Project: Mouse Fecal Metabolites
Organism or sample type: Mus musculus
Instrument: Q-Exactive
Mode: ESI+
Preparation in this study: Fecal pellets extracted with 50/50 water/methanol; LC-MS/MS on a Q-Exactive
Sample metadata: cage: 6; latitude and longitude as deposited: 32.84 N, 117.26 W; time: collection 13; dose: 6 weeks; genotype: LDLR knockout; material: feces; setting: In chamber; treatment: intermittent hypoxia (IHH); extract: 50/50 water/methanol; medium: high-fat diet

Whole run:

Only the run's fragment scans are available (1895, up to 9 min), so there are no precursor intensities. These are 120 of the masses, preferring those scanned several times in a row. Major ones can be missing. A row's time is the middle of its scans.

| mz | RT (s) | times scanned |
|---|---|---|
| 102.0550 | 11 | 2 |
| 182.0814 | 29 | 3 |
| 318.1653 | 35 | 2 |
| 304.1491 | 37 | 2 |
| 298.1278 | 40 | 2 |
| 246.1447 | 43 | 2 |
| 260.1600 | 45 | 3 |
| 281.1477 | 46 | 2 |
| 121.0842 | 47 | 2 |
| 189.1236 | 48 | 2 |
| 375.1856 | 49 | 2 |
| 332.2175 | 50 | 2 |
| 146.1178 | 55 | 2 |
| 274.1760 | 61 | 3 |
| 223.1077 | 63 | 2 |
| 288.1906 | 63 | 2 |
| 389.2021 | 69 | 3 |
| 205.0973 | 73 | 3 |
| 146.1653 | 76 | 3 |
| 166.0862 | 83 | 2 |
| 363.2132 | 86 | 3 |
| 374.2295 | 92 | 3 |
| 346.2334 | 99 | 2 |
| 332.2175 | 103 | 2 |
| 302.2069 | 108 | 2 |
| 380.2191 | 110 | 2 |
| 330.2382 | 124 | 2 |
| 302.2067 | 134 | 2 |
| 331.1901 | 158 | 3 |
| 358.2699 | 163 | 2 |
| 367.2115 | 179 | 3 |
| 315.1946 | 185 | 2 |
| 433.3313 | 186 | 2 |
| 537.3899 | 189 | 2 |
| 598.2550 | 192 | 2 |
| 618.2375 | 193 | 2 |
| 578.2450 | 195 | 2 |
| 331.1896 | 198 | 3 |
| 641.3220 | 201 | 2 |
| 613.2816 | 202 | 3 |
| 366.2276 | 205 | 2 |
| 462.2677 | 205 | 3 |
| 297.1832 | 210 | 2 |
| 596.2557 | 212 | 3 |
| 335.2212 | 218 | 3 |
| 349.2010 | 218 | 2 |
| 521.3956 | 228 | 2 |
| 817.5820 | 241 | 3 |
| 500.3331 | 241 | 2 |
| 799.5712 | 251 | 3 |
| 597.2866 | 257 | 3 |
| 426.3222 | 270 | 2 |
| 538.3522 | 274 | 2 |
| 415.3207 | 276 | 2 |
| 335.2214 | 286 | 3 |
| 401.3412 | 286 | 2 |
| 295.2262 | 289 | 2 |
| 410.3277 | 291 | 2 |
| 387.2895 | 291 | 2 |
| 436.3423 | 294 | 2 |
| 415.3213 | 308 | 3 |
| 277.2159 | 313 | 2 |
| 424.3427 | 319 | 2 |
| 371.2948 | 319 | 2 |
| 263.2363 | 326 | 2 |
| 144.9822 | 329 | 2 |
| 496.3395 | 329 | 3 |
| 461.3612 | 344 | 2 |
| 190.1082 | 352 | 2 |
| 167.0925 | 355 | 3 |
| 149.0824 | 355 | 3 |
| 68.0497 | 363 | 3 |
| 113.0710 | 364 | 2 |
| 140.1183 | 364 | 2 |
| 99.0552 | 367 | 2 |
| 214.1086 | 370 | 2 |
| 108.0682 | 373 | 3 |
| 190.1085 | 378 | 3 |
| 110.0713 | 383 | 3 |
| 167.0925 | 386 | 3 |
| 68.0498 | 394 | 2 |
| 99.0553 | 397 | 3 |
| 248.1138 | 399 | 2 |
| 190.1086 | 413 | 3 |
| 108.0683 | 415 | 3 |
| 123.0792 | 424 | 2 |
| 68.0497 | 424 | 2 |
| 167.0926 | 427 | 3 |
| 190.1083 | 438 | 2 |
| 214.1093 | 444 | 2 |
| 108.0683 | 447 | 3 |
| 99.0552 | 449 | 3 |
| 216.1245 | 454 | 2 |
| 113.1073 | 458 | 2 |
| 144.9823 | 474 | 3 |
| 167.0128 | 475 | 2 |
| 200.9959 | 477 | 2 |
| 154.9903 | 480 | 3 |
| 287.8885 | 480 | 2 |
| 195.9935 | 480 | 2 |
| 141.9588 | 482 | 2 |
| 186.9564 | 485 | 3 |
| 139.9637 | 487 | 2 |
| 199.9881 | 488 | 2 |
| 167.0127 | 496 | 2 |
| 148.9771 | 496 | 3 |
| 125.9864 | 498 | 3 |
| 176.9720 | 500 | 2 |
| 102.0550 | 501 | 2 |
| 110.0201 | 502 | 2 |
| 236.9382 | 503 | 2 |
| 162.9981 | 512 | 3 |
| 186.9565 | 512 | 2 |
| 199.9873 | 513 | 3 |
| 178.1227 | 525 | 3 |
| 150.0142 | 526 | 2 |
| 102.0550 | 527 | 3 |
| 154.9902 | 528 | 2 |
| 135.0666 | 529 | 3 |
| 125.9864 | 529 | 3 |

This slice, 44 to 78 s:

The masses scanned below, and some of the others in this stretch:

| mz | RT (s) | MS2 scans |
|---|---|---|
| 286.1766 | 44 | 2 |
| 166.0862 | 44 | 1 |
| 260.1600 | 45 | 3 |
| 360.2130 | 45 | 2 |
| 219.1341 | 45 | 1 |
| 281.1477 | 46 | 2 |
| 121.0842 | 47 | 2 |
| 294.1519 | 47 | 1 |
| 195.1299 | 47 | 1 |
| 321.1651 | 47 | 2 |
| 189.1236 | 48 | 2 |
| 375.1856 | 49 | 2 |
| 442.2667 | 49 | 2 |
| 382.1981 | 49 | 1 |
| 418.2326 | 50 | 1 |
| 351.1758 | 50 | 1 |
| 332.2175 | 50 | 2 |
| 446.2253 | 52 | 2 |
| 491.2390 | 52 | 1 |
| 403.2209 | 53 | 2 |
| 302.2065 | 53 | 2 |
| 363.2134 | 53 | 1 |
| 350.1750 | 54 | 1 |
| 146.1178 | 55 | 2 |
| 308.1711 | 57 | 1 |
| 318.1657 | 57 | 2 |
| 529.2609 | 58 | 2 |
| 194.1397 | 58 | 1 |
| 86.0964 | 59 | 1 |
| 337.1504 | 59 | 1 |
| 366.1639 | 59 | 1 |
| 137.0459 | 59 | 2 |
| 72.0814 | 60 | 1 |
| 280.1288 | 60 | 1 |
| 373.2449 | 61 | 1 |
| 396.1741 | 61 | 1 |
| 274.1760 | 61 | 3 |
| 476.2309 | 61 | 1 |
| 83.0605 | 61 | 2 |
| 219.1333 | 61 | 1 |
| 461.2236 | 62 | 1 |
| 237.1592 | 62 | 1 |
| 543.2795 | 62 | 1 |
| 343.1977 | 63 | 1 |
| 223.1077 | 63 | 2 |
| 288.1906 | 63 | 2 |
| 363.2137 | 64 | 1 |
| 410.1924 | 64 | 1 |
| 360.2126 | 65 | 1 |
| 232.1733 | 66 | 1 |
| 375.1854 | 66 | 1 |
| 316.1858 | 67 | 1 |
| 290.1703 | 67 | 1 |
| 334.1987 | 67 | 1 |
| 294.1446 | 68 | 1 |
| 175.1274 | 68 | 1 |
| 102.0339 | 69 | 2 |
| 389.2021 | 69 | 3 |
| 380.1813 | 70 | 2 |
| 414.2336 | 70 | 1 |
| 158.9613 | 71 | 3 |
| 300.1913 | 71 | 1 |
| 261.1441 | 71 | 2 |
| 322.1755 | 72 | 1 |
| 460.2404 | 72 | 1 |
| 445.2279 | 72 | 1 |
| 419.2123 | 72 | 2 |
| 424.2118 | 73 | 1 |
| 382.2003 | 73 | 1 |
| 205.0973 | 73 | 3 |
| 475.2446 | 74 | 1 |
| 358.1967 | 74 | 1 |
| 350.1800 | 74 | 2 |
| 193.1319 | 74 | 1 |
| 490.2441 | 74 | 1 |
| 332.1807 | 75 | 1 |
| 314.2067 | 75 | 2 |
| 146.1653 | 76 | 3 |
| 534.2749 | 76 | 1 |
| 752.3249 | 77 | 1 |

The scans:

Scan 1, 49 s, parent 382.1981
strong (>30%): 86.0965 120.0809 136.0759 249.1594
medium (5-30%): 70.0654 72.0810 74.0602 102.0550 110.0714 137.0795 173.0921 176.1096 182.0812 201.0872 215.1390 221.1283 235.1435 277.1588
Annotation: [M+H]+ of C18H27N3O6; a weak lead is Tyr-Leu-Ser, CC(C)CC(NC(=O)C(N)Cc1ccc(O)cc1)C(=O)NC(CO)C(=O)O or something close to it. Estimated probability 0.52. Class: Polypeptides.
Peak assignments:
- 70.0654 = C4H8N+
- 72.0810 = C4H10N+
- 74.0602 = C3H8NO+
- 86.0965 = C5H12N+
- 102.0550 = C4H8NO2+
- 110.0714 = C5H8N3+
- 120.0809 = C8H10N+
- 136.0759 = C8H10NO+
- 173.0921 = C7H13N2O3+
- 182.0812 = C9H12NO3+
- 201.0872 = C8H13N2O4+
- 215.1390 = C10H19N2O3+
- 221.1283 = C12H17N2O2+
- 235.1435 = C13H19N2O2+
- 249.1594 = C14H21N2O2+

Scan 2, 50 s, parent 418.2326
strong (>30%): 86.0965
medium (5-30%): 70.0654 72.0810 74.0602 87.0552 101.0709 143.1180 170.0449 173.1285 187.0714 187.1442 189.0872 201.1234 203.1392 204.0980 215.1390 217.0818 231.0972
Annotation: Tentative composition C17H32N5O7+. A better scan would help confirm this. Estimated probability 0.50.
Peak assignments:
- 70.0654 = C4H8N+
- 72.0810 = C4H10N+
- 74.0602 = C3H8NO+
- 86.0965 = C5H12N+
- 87.0552 = C3H7N2O+
- 101.0709 = C4H9N2O+
- 143.1180 = C7H15N2O+
- 170.0449 = C7H8NO4+
- 173.1285 = C8H17N2O2+
- 187.0714 = C7H11N2O4+
- 187.1442 = C9H19N2O2+
- 189.0872 = C7H13N2O4+
- 201.1234 = C9H17N2O3+
- 203.1392 = C9H19N2O3+
- 204.0980 = C7H14N3O4+
- 215.1390 = C10H19N2O3+
- 217.0818 = C8H13N2O5+
- 231.0972 = C9H15N2O5+

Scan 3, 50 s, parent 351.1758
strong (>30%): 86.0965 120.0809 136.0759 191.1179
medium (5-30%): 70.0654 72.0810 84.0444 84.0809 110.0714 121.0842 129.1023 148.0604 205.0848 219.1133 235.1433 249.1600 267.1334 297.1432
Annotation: Ion C14H27N2O8+, likely [M+H]+ of C14H26N2O8; structure open. Estimated probability 0.72.
Peak assignments:
- 70.0654 = C4H8N+
- 72.0810 = C4H10N+
- 84.0444 = C4H6NO+
- 84.0809 = C5H10N+
- 86.0965 = C5H12N+
- 120.0809 = C8H10N+
- 129.1023 = C6H13N2O+
- 136.0759 = C8H10NO+
- 148.0604 = C5H10NO4+
- 191.1179 = C11H15N2O+
- 205.0848 = C12H13O3+
- 219.1133 = C12H15N2O2+
- 235.1433 = C13H19N2O2+
- 267.1334 = C13H19N2O4+
- 297.1432 = C14H21N2O5+ loss of 3 H2O

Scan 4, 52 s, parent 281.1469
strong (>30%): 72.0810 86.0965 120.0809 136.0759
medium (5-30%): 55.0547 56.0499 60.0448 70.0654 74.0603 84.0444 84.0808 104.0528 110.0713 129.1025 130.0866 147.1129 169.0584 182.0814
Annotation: [M+H]+ of C14H20N2O4; a weak lead is Val-Tyr, CC(C)C(N)C(=O)NC(Cc1ccc(O)cc1)C(=O)O or something close to it. Estimated probability 0.69. Class: Carboxylic acids and derivatives.
Peak assignments:
- 55.0547 = C4H7+
- 56.0499 = C3H6N+
- 60.0448 = C2H6NO+
- 70.0654 = C4H8N+
- 72.0810 = C4H10N+
- 74.0603 = C3H8NO+
- 84.0444 = C4H6NO+
- 84.0808 = C5H10N+
- 86.0965 = C5H12N+
- 120.0809 = C8H10N+
- 129.1025 = C6H13N2O+
- 130.0866 = C6H12NO2+
- 136.0759 = C8H10NO+
- 147.1129 = C6H15N2O2+
- 182.0814 = C9H12NO3+ loss of C5H9NO

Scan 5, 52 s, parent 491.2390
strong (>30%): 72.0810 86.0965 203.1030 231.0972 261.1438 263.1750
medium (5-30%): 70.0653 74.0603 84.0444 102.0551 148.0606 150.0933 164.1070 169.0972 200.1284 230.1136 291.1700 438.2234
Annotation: Fragments with one fitting formula: 102.0551 C4H8NO2+, 86.0965 C5H12N+, 84.0444 C4H6NO+, 74.0603 C3H8NO+, 72.0810 C4H10N+, 70.0653 C4H8N+. Candidate ion formulas, none certain: C25H35N2O8+, score 0.15. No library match.

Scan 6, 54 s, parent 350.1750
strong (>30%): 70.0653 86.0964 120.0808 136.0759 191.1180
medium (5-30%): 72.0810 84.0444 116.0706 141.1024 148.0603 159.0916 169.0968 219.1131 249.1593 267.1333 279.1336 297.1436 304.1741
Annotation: Fragments with one fitting formula: 159.0916 C10H11N2+, 120.0808 C8H10N+, 116.0706 C5H10NO2+, 86.0964 C5H12N+, 84.0444 C4H6NO+, 72.0810 C4H10N+, 70.0653 C4H8N+. No confident formula. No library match.

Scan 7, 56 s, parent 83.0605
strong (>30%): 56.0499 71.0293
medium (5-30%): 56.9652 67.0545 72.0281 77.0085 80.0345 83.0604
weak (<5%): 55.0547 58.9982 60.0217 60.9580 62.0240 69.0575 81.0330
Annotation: Tentative composition C4H7N2+. This spectrum alone may not be enough to confirm it. Some main peaks are unassigned, so the spectrum may be mixed.

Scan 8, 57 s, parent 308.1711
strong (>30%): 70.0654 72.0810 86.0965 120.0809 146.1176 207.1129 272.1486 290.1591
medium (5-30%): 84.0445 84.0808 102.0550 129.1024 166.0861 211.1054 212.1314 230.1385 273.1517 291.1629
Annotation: Tentative composition C13H26NO7+. Estimated probability 0.52.
Peak assignments:
- 70.0654 = C4H8N+
- 72.0810 = C4H10N+
- 84.0445 = C4H6NO+
- 84.0808 = C5H10N+
- 86.0965 = C5H12N+
- 102.0550 = C4H8NO2+
- 120.0809 = C8H10N+
- 146.1176 = C7H16NO2+
- 166.0861 = C9H12NO2+
- 230.1385 = C11H20NO4+ loss of C2H6O3
- 272.1486 = C13H22NO5+ loss of 2 H2O
- 290.1591 = C13H24NO6+ loss of H2O

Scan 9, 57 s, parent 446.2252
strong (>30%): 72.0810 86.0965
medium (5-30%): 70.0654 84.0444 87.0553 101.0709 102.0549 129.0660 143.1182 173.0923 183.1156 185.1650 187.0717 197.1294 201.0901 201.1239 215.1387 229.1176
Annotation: Ion C18H32N5O8+, likely [M+H]+ of C18H31N5O8; structure open. A better scan would help confirm this. Estimated probability 0.90.
Structure candidates for C18H31N5O8 [M+H]+, most likely first:
- CC(C)C(NC(=O)C(NC(=O)C(CC(N)=O)NC(=O)C(N)CC(=O)O)C(C)C)C(=O)O (in silico) 0.15
- something else 0.85
Peak assignments:
- 70.0654 = C4H8N+
- 72.0810 = C4H10N+
- 84.0444 = C4H6NO+
- 86.0965 = C5H12N+
- 87.0553 = C3H7N2O+
- 101.0709 = C4H9N2O+
- 102.0549 = C4H8NO2+
- 129.0660 = C5H9N2O2+
- 143.1182 = C7H15N2O+
- 173.0923 = C7H13N2O3+
- 183.1156 = C14H15+
- 185.1650 = C10H21N2O+
- 187.0717 = C7H11N2O4+
- 197.1294 = C10H17N2O2+
- 201.0901 = C13H13O2+
- 201.1239 = C9H17N2O3+
- 215.1387 = C10H19N2O3+
- 229.1176 = C10H17N2O4+

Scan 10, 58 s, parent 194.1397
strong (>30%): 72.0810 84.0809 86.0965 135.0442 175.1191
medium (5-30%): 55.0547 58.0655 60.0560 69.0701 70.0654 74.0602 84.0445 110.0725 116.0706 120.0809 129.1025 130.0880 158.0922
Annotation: Fragments with one fitting formula: 120.0809 C8H10N+, 86.0965 C5H12N+, 74.0602 C3H8NO+, 72.0810 C4H10N+, 58.0655 C3H8N+. Candidate ion formulas, none certain: C8H20NO4+, score 0.15. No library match.

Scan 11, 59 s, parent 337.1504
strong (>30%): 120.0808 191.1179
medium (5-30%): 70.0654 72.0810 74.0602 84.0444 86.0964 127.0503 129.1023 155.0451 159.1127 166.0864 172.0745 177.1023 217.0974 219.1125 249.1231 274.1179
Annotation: [M+H]+ of C15H20N4O5; a weak lead is Gly-Asn-Phe, NCC(=O)NC(CC(N)=O)C(=O)NC(Cc1ccccc1)C(=O)O or something close to it. Estimated probability 0.56.
Peak assignments:
- 70.0654 = C4H8N+
- 72.0810 = C4H10N+
- 74.0602 = C3H8NO+
- 84.0444 = C4H6NO+
- 86.0964 = C5H12N+
- 120.0808 = C8H10N+
- 127.0503 = C5H7N2O2+
- 129.1023 = C6H13N2O+
- 155.0451 = C6H7N2O3+
- 159.1127 = C7H15N2O2+
- 166.0864 = C9H12NO2+
- 177.1023 = C10H13N2O+
- 191.1179 = C11H15N2O+
- 217.0974 = C12H13N2O2+
- 219.1125 = C12H15N2O2+
- 249.1231 = C13H17N2O3+ loss of C2H4N2O2
- 274.1179 = C14H16N3O3+ loss of CH5NO2

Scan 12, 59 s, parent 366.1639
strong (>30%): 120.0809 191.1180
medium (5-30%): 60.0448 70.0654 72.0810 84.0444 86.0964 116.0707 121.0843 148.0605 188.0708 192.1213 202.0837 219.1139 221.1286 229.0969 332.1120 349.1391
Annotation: [M+H]+ of C17H23N3O6; a weak lead is Ala-Phe-Glu, CC(N)C(=O)NC(Cc1ccccc1)C(=O)NC(CCC(=O)O)C(=O)O or something close to it. Estimated probability 0.51.
Structure candidates for C17H23N3O6 [M+H]+, most likely first:
- Ala-Phe-Glu, CC(N)C(=O)NC(Cc1ccccc1)C(=O)NC(CCC(=O)O)C(=O)O 0.09
- Phe-Ala-Glu, CC(NC(=O)C(N)Cc1ccccc1)C(=O)NC(CCC(=O)O)C(=O)O 0.08
- something else 0.83
Peak assignments:
- 60.0448 = C2H6NO+
- 70.0654 = C4H8N+
- 72.0810 = C4H10N+
- 84.0444 = C4H6NO+
- 86.0964 = C5H12N+
- 116.0707 = C5H10NO2+
- 120.0809 = C8H10N+
- 148.0605 = C5H10NO4+
- 188.0708 = C11H10NO2+
- 191.1180 = C11H15N2O+
- 219.1139 = C12H15N2O2+
- 221.1286 = C12H17N2O2+
- 229.0969 = C13H13N2O2+
- 349.1391 = C17H21N2O6+ loss of NH3

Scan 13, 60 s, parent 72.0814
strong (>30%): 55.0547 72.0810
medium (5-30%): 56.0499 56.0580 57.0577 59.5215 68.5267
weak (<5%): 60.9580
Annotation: Tentative composition C4H10N+. Estimated probability 0.87.
Peak assignments:
- 55.0547 = C4H7+ loss of NH3
- 56.0499 = C3H6N+ loss of CH4
- 72.0810 = C4H10N+ (precursor)

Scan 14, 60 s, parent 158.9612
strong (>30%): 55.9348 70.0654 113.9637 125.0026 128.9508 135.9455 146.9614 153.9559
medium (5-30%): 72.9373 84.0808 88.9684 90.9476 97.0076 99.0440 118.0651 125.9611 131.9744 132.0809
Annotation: Reads as inorganic or metal-containing ion. Estimated probability 0.80.

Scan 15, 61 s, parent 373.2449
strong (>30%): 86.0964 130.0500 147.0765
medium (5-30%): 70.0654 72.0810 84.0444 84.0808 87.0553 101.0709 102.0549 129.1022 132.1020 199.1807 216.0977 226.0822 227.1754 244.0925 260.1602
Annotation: Ion C17H33N4O5+, likely [M+H]+ of C17H32N4O5; structure open. Estimated probability 0.95. Class: Polypeptides.
Structure candidates for C17H32N4O5 [M+H]+, most likely first:
- Leu-Leu-Gln, CC(C)CC(N)C(=O)NC(CC(C)C)C(=O)NC(CCC(N)=O)C(=O)O 0.12
- Ile-Ile-Gln, CCC(C)C(N)C(=O)NC(C(=O)NC(CCC(N)=O)C(=O)O)C(C)CC 0.09
- Leu-Ile-Gln, CCC(C)C(NC(=O)C(N)CC(C)C)C(=O)NC(CCC(N)=O)C(=O)O 0.08
- Ile-Leu-Gln, CCC(C)C(N)C(=O)NC(CC(C)C)C(=O)NC(CCC(N)=O)C(=O)O 0.07
- something else 0.64
Peak assignments:
- 70.0654 = C4H8N+
- 72.0810 = C4H10N+
- 84.0444 = C4H6NO+
- 84.0808 = C5H10N+
- 86.0964 = C5H12N+
- 87.0553 = C3H7N2O+
- 101.0709 = C4H9N2O+
- 102.0549 = C4H8NO2+
- 129.1022 = C6H13N2O+
- 130.0500 = C5H8NO3+
- 132.1020 = C6H14NO2+
- 147.0765 = C5H11N2O3+
- 199.1807 = C11H23N2O+
- 216.0977 = C8H14N3O4+
- 227.1754 = C12H23N2O2+
- 244.0925 = C9H14N3O5+
- 260.1602 = C11H22N3O4+

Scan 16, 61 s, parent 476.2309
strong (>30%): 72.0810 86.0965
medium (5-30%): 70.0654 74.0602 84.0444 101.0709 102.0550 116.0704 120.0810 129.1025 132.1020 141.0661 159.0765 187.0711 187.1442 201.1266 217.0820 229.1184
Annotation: Fragments with one fitting formula: 120.0810 C8H10N+, 116.0704 C5H10NO2+, 102.0550 C4H8NO2+, 101.0709 C4H9N2O+, 86.0965 C5H12N+, 84.0444 C4H6NO+, 74.0602 C3H8NO+, 72.0810 C4H10N+, 70.0654 C4H8N+. No confident formula. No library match.

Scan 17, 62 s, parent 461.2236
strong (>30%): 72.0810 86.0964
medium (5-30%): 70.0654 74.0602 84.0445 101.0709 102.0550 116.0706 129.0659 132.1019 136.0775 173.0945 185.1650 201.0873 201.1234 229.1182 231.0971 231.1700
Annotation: Ion C19H33N4O9+, likely [M+H]+ of C19H32N4O9; structure open. Estimated probability 0.89.
Peak assignments:
- 70.0654 = C4H8N+
- 72.0810 = C4H10N+
- 74.0602 = C3H8NO+
- 84.0445 = C4H6NO+
- 86.0964 = C5H12N+
- 101.0709 = C4H9N2O+
- 102.0550 = C4H8NO2+
- 116.0706 = C5H10NO2+
- 129.0659 = C5H9N2O2+
- 132.1019 = C6H14NO2+
- 185.1650 = C10H21N2O+
- 201.0873 = C8H13N2O4+
- 201.1234 = C9H17N2O3+
- 229.1182 = C10H17N2O4+
- 231.0971 = C9H15N2O5+
- 231.1700 = C11H23N2O3+

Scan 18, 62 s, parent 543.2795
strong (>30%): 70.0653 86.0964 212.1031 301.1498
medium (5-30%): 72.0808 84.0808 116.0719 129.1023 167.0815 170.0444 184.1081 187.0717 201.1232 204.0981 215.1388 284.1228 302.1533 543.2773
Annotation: Ion C23H39N6O9+, likely [M+H]+ of C23H38N6O9; structure open. Estimated probability 0.89.
Peak assignments:
- 70.0653 = C4H8N+
- 72.0808 = C4H10N+
- 84.0808 = C5H10N+
- 86.0964 = C5H12N+
- 129.1023 = C6H13N2O+
- 167.0815 = C8H11N2O2+
- 170.0444 = C7H8NO4+
- 184.1081 = C8H14N3O2+
- 201.1232 = C9H17N2O3+
- 204.0981 = C7H14N3O4+
- 212.1031 = C9H14N3O3+
- 215.1388 = C10H19N2O3+
- 543.2773 = C23H39N6O9+ (precursor)

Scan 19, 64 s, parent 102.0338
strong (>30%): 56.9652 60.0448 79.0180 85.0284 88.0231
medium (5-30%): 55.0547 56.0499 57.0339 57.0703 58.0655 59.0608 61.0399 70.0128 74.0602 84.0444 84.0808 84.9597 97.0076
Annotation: No confident formula. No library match.

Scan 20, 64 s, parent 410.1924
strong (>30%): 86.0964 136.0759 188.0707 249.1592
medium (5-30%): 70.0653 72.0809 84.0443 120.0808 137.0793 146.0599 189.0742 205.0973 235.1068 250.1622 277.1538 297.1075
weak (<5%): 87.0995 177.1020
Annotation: Ion C19H28N3O7+, likely [M+H]+ of C19H27N3O7; structure open. Estimated probability 0.96. Class: Polypeptides.
Structure candidates for C19H27N3O7 [M+H]+, most likely first:
- Leu-Tyr-Asp, CC(C)CC(N)C(=O)NC(Cc1ccc(O)cc1)C(=O)NC(CC(=O)O)C(=O)O 0.25
- Ile-Tyr-Asp, CCC(C)C(N)C(=O)NC(Cc1ccc(O)cc1)C(=O)NC(CC(=O)O)C(=O)O 0.06
- something else 0.69
Peak assignments:
- 70.0653 = C4H8N+
- 72.0809 = C4H10N+
- 84.0443 = C4H6NO+
- 86.0964 = C5H12N+
- 120.0808 = C8H10N+
- 136.0759 = C8H10NO+
- 146.0599 = C9H8NO+
- 177.1020 = C10H13N2O+
- 188.0707 = C11H10NO2+
- 205.0973 = C11H13N2O2+
- 235.1068 = C12H15N2O3+
- 249.1592 = C14H21N2O2+
- 277.1538 = C15H21N2O3+
- 297.1075 = C13H17N2O6+

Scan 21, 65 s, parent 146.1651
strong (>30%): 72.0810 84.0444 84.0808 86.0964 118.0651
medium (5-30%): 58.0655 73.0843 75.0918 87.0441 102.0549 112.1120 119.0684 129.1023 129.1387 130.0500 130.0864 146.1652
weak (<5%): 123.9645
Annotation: Likely spermidine, NCCCCNCCCN (C7H19N3, [M+H]+). Some main peaks are unassigned, so the spectrum may be mixed.

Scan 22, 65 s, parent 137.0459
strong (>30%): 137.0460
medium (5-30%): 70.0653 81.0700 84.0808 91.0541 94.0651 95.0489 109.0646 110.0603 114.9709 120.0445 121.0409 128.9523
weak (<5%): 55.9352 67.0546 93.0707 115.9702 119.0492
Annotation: Tentative composition C5H5N4O+. A better scan would help confirm this.

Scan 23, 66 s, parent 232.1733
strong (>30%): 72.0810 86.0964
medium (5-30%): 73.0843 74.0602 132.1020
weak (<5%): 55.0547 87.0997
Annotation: [M+H]+ of C11H22N2O3; a weak lead is H-Ile-Val-OH, CCC(C)C(N)C(=O)NC(C(=O)O)C(C)C or something close to it. What was isolated is the M+1 isotope of that ion. Estimated probability 0.65.

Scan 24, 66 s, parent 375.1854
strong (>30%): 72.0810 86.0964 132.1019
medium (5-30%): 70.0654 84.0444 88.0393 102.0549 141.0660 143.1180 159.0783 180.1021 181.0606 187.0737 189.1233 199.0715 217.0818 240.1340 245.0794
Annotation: Ion C15H27N4O7+, likely [M+H]+ of C15H26N4O7; structure open. Estimated probability 0.90. Class: Polypeptides.
Peak assignments:
- 70.0654 = C4H8N+
- 72.0810 = C4H10N+
- 84.0444 = C4H6NO+
- 86.0964 = C5H12N+
- 88.0393 = C3H6NO2+
- 102.0549 = C4H8NO2+
- 132.1019 = C6H14NO2+
- 141.0660 = C6H9N2O2+
- 143.1180 = C7H15N2O+
- 159.0783 = C9H9N3+•
- 180.1021 = C10H14NO2+
- 181.0606 = C8H9N2O3+
- 187.0737 = C10H9N3O+•
- 189.1233 = C8H17N2O3+
- 199.0715 = C8H11N2O4+
- 217.0818 = C8H13N2O5+
- 240.1340 = C11H18N3O3+

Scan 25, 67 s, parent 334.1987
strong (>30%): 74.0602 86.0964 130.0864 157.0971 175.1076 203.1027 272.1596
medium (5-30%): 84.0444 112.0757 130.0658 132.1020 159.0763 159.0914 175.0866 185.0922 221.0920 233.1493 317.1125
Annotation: [M+H]+ of C14H27N3O6; a weak lead is Thr-Thr-Leu, CC(C)CC(NC(=O)C(NC(=O)C(N)C(C)O)C(C)O)C(=O)O or something close to it. Estimated probability 0.51.
Structure candidates for C14H27N3O6 [M+H]+, most likely first:
- Thr-Thr-Leu, CC(C)CC(NC(=O)C(NC(=O)C(N)C(C)O)C(C)O)C(=O)O 0.19
- Thr-Thr-Ile, CCC(C)C(NC(=O)C(NC(=O)C(N)C(C)O)C(C)O)C(=O)O 0.07
- something else 0.74
Peak assignments:
- 74.0602 = C3H8NO+
- 84.0444 = C4H6NO+
- 86.0964 = C5H12N+
- 112.0757 = C6H10NO+
- 130.0658 = C9H8N+
- 130.0864 = C6H12NO2+
- 132.1020 = C6H14NO2+
- 157.0971 = C7H13N2O2+
- 159.0763 = C6H11N2O3+
- 159.0914 = C10H11N2+
- 175.0866 = C10H11N2O+
- 175.1076 = C7H15N2O3+
- 185.0922 = C8H13N2O3+
- 203.1027 = C8H15N2O4+
- 221.0920 = C11H13N2O3+
- 233.1493 = C10H21N2O4+
- 272.1596 = C12H22N3O4+ loss of C2H6O2

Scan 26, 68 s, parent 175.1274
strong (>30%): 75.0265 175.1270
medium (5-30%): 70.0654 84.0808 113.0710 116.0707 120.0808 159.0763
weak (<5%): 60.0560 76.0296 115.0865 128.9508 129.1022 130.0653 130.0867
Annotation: Tentative composition C8H19N2S+. Estimated probability 0.72.
Peak assignments:
- 70.0654 = C4H8N+
- 75.0265 = C3H7S+
- 84.0808 = C5H10N+ loss of C3H9NS
- 175.1270 = C8H19N2S+ (precursor)

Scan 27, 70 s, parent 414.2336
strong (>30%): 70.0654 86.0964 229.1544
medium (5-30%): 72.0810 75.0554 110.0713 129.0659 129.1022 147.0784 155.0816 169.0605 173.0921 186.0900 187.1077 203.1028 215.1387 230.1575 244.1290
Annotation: Ion C18H32N5O6+, likely [M+H]+ of C18H31N5O6; structure open. A better scan would help confirm this. Estimated probability 0.88.
Peak assignments:
- 70.0654 = C4H8N+
- 72.0810 = C4H10N+
- 75.0554 = C2H7N2O+
- 86.0964 = C5H12N+
- 110.0713 = C5H8N3+
- 129.0659 = C5H9N2O2+
- 129.1022 = C6H13N2O+
- 155.0816 = C7H11N2O2+
- 169.0605 = C7H9N2O3+
- 173.0921 = C7H13N2O3+
- 187.1077 = C8H15N2O3+
- 203.1028 = C8H15N2O4+
- 215.1387 = C10H19N2O3+
- 229.1544 = C11H21N2O3+
- 244.1290 = C10H18N3O4+

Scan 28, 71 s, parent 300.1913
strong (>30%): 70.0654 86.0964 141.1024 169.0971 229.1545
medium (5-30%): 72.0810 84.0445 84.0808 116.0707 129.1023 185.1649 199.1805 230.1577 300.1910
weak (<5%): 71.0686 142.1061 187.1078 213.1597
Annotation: [M+H]+ of C14H25N3O4; a weak lead is Ala-Pro-Ile, CCC(C)C(NC(=O)C1CCCN1C(=O)C(C)N)C(=O)O or something close to it. Estimated probability 0.51.
Structure candidates for C14H25N3O4 [M+H]+, most likely first:
- Ala-Pro-Ile, CCC(C)C(NC(=O)C1CCCN1C(=O)C(C)N)C(=O)O 0.11
- Ala-Pro-Leu, CC(C)CC(NC(=O)C1CCCN1C(=O)C(C)N)C(=O)O 0.05
- something else 0.84
Peak assignments:
- 70.0654 = C4H8N+
- 72.0810 = C4H10N+
- 84.0445 = C4H6NO+
- 84.0808 = C5H10N+
- 86.0964 = C5H12N+
- 116.0707 = C5H10NO2+
- 129.1023 = C6H13N2O+
- 141.1024 = C7H13N2O+
- 169.0971 = C8H13N2O2+
- 185.1649 = C10H21N2O+
- 187.1078 = C8H15N2O3+
- 199.1805 = C11H23N2O+
- 229.1545 = C11H21N2O3+ loss of C3H5NO
- 300.1910 = C14H26N3O4+ (precursor)

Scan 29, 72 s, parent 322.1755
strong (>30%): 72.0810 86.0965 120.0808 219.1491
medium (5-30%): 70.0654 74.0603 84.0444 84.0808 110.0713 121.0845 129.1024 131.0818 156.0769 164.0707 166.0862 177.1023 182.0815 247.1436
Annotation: Elutes with scan 28, and the two masses fit one molecule, C14H25N3O4, as [M+H]+ there and [M+Na]+ here. That would make the ion C14H25N3NaO4+.
Peak assignments:
- 70.0654 = C4H8N+
- 72.0810 = C4H10N+
- 74.0603 = C3H8NO+
- 84.0444 = C4H6NO+
- 84.0808 = C5H10N+
- 86.0965 = C5H12N+
- 110.0713 = C5H8N3+
- 120.0808 = C8H10N+
- 129.1024 = C6H13N2O+
- 131.0818 = C5H11N2O2+
- 156.0769 = C6H10N3O2+
- 164.0707 = C9H10NO2+
- 166.0862 = C9H12NO2+
- 177.1023 = C10H13N2O+
- 182.0815 = C9H12NO3+
- 219.1491 = C13H19N2O+

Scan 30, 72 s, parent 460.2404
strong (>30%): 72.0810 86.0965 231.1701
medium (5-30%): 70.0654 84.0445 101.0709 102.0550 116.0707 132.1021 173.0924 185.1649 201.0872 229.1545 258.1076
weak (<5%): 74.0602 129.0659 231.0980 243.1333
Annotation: Ion C19H34N5O8+, likely [M+H]+ of C19H33N5O8; structure open. A better scan would help confirm this. Estimated probability 0.81.
Peak assignments:
- 70.0654 = C4H8N+
- 72.0810 = C4H10N+
- 74.0602 = C3H8NO+
- 84.0445 = C4H6NO+
- 86.0965 = C5H12N+
- 101.0709 = C4H9N2O+
- 102.0550 = C4H8NO2+
- 116.0707 = C5H10NO2+
- 129.0659 = C5H9N2O2+
- 132.1021 = C6H14NO2+
- 173.0924 = C7H13N2O3+
- 185.1649 = C10H21N2O+
- 201.0872 = C8H13N2O4+
- 229.1545 = C11H21N2O3+
- 231.0980 = C9H15N2O5+
- 231.1701 = C11H23N2O3+
- 243.1333 = C11H19N2O4+
- 258.1076 = C10H16N3O5+

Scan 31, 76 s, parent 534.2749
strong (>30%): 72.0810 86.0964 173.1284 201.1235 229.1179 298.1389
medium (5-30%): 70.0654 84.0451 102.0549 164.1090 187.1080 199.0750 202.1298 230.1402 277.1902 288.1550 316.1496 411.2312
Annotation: Ion C22H40N5O10+, likely [M+H]+ of C22H39N5O10; structure open. A better scan would help confirm this. Estimated probability 0.91.
Peak assignments:
- 70.0654 = C4H8N+
- 72.0810 = C4H10N+
- 84.0451 = C4H6NO+
- 86.0964 = C5H12N+
- 102.0549 = C4H8NO2+
- 173.1284 = C8H17N2O2+
- 187.1080 = C8H15N2O3+
- 199.0750 = C13H11O2+
- 201.1235 = C9H17N2O3+
- 229.1179 = C10H17N2O4+
- 277.1902 = C16H25N2O2+
- 288.1550 = C12H22N3O5+
- 298.1389 = C13H20N3O5+
- 316.1496 = C13H22N3O6+
- 411.2312 = C17H35N2O9+

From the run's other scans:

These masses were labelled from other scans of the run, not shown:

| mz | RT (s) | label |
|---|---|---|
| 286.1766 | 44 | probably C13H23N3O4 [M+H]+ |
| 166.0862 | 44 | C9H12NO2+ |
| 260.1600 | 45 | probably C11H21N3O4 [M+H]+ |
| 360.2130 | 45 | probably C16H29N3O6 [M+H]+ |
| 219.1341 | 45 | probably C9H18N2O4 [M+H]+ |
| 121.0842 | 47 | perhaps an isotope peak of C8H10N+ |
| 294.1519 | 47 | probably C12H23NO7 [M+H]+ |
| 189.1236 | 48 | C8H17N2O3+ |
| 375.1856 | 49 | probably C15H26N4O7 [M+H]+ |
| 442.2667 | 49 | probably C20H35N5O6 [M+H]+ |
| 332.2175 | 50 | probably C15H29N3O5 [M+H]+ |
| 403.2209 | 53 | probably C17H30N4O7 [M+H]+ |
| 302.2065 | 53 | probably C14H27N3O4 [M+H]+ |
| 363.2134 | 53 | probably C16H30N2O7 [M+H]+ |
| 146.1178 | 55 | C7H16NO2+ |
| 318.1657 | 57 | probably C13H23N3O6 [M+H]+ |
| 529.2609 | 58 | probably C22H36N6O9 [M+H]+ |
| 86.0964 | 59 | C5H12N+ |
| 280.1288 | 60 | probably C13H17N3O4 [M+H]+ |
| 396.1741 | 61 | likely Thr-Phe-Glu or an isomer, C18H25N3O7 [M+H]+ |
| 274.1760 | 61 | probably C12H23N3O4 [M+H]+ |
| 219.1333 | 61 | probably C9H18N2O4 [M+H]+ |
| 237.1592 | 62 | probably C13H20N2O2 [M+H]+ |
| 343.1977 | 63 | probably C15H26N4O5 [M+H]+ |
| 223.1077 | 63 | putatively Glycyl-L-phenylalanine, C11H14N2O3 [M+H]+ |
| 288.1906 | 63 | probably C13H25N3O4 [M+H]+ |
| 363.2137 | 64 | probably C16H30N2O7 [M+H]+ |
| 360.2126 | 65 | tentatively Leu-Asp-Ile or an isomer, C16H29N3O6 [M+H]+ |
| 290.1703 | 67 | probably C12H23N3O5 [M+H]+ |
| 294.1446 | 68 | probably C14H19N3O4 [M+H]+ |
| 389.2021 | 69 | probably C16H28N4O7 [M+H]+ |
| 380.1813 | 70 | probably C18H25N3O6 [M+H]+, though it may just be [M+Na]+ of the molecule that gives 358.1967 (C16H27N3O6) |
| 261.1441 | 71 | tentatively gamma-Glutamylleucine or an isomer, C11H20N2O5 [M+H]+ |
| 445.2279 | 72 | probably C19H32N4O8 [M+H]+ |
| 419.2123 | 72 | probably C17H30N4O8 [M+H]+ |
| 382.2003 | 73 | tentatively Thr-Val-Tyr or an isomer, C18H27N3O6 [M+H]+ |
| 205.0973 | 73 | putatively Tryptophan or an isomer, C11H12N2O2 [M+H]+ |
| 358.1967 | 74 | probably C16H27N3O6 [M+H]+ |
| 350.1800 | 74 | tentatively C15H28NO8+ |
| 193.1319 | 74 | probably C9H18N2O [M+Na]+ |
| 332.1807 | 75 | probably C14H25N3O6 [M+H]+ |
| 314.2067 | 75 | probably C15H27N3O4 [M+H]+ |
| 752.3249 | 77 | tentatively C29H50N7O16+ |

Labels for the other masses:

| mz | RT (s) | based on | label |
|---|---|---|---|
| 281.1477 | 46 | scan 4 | tentatively Val-Tyr or an isomer, C14H20N2O4 [M+H]+ |
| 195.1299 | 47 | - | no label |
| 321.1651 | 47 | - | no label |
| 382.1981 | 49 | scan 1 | tentatively Tyr-Leu-Ser or an isomer, C18H27N3O6 [M+H]+ |
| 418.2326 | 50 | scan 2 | tentatively C17H32N5O7+ |
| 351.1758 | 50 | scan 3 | probably C14H26N2O8 [M+H]+ |
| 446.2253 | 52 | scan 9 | probably C18H31N5O8 [M+H]+ |
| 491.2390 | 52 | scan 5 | no label |
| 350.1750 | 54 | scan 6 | no label |
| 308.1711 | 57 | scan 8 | tentatively C13H26NO7+ |
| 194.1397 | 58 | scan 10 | no label |
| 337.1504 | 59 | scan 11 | tentatively Gly-Asn-Phe or an isomer, C15H20N4O5 [M+H]+ |
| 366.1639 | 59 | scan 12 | tentatively Ala-Phe-Glu or an isomer, C17H23N3O6 [M+H]+ |
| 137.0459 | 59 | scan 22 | tentatively C5H5N4O+ |
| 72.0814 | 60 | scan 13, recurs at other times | tentatively C4H10N+ (perhaps background, or a peak's tail) |
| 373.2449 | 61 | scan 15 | probably C17H32N4O5 [M+H]+ |
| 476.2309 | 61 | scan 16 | no label |
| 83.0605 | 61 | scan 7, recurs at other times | tentatively C4H7N2+ (the spectrum may be mixed) (perhaps background, or a peak's tail) |
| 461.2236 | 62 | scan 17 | probably C19H32N4O9 [M+H]+ |
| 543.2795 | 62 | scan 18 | probably C23H38N6O9 [M+H]+ |
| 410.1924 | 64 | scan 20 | probably C19H27N3O7 [M+H]+ |
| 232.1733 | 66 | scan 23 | perhaps an isotope peak of C11H23N2O3+ |
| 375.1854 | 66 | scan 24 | probably C15H26N4O7 [M+H]+ |
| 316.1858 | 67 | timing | probably [M+H-H2O]+ of the molecule that gives 334.1987 (tentatively Thr-Thr-Leu or an isomer) |
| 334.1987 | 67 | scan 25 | tentatively Thr-Thr-Leu or an isomer, C14H27N3O6 [M+H]+ |
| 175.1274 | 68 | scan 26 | tentatively C8H19N2S+ |
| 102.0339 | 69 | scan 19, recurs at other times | no label (perhaps background, or a peak's tail) |
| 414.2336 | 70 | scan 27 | probably C18H31N5O6 [M+H]+ |
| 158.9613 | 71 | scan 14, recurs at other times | probably an inorganic or metal-containing ion (perhaps background, or a peak's tail) |
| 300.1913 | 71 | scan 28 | tentatively Ala-Pro-Ile or an isomer, C14H25N3O4 [M+H]+ |
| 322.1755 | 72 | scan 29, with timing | probably [M+Na]+ of the molecule that gives 300.1913 (tentatively Ala-Pro-Ile or an isomer) |
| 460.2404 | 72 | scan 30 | probably C19H33N5O8 [M+H]+ |
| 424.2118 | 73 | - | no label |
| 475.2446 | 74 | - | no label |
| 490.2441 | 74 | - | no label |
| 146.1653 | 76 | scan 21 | likely spermidine, C7H19N3 [M+H]+ (the spectrum may be mixed) |
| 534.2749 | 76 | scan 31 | probably C22H39N5O10 [M+H]+ |

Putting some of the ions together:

- At 67 s, 2 masses probably come from one molecule, tentatively Thr-Thr-Leu or an isomer (C14H27N3O6): 334.1987 [M+H]+ and 316.1858 [M+H-H2O]+.
- At 71 s, 2 masses probably come from one molecule, tentatively Ala-Pro-Ile or an isomer (C14H25N3O4): 300.1913 [M+H]+ and 322.1755 [M+Na]+.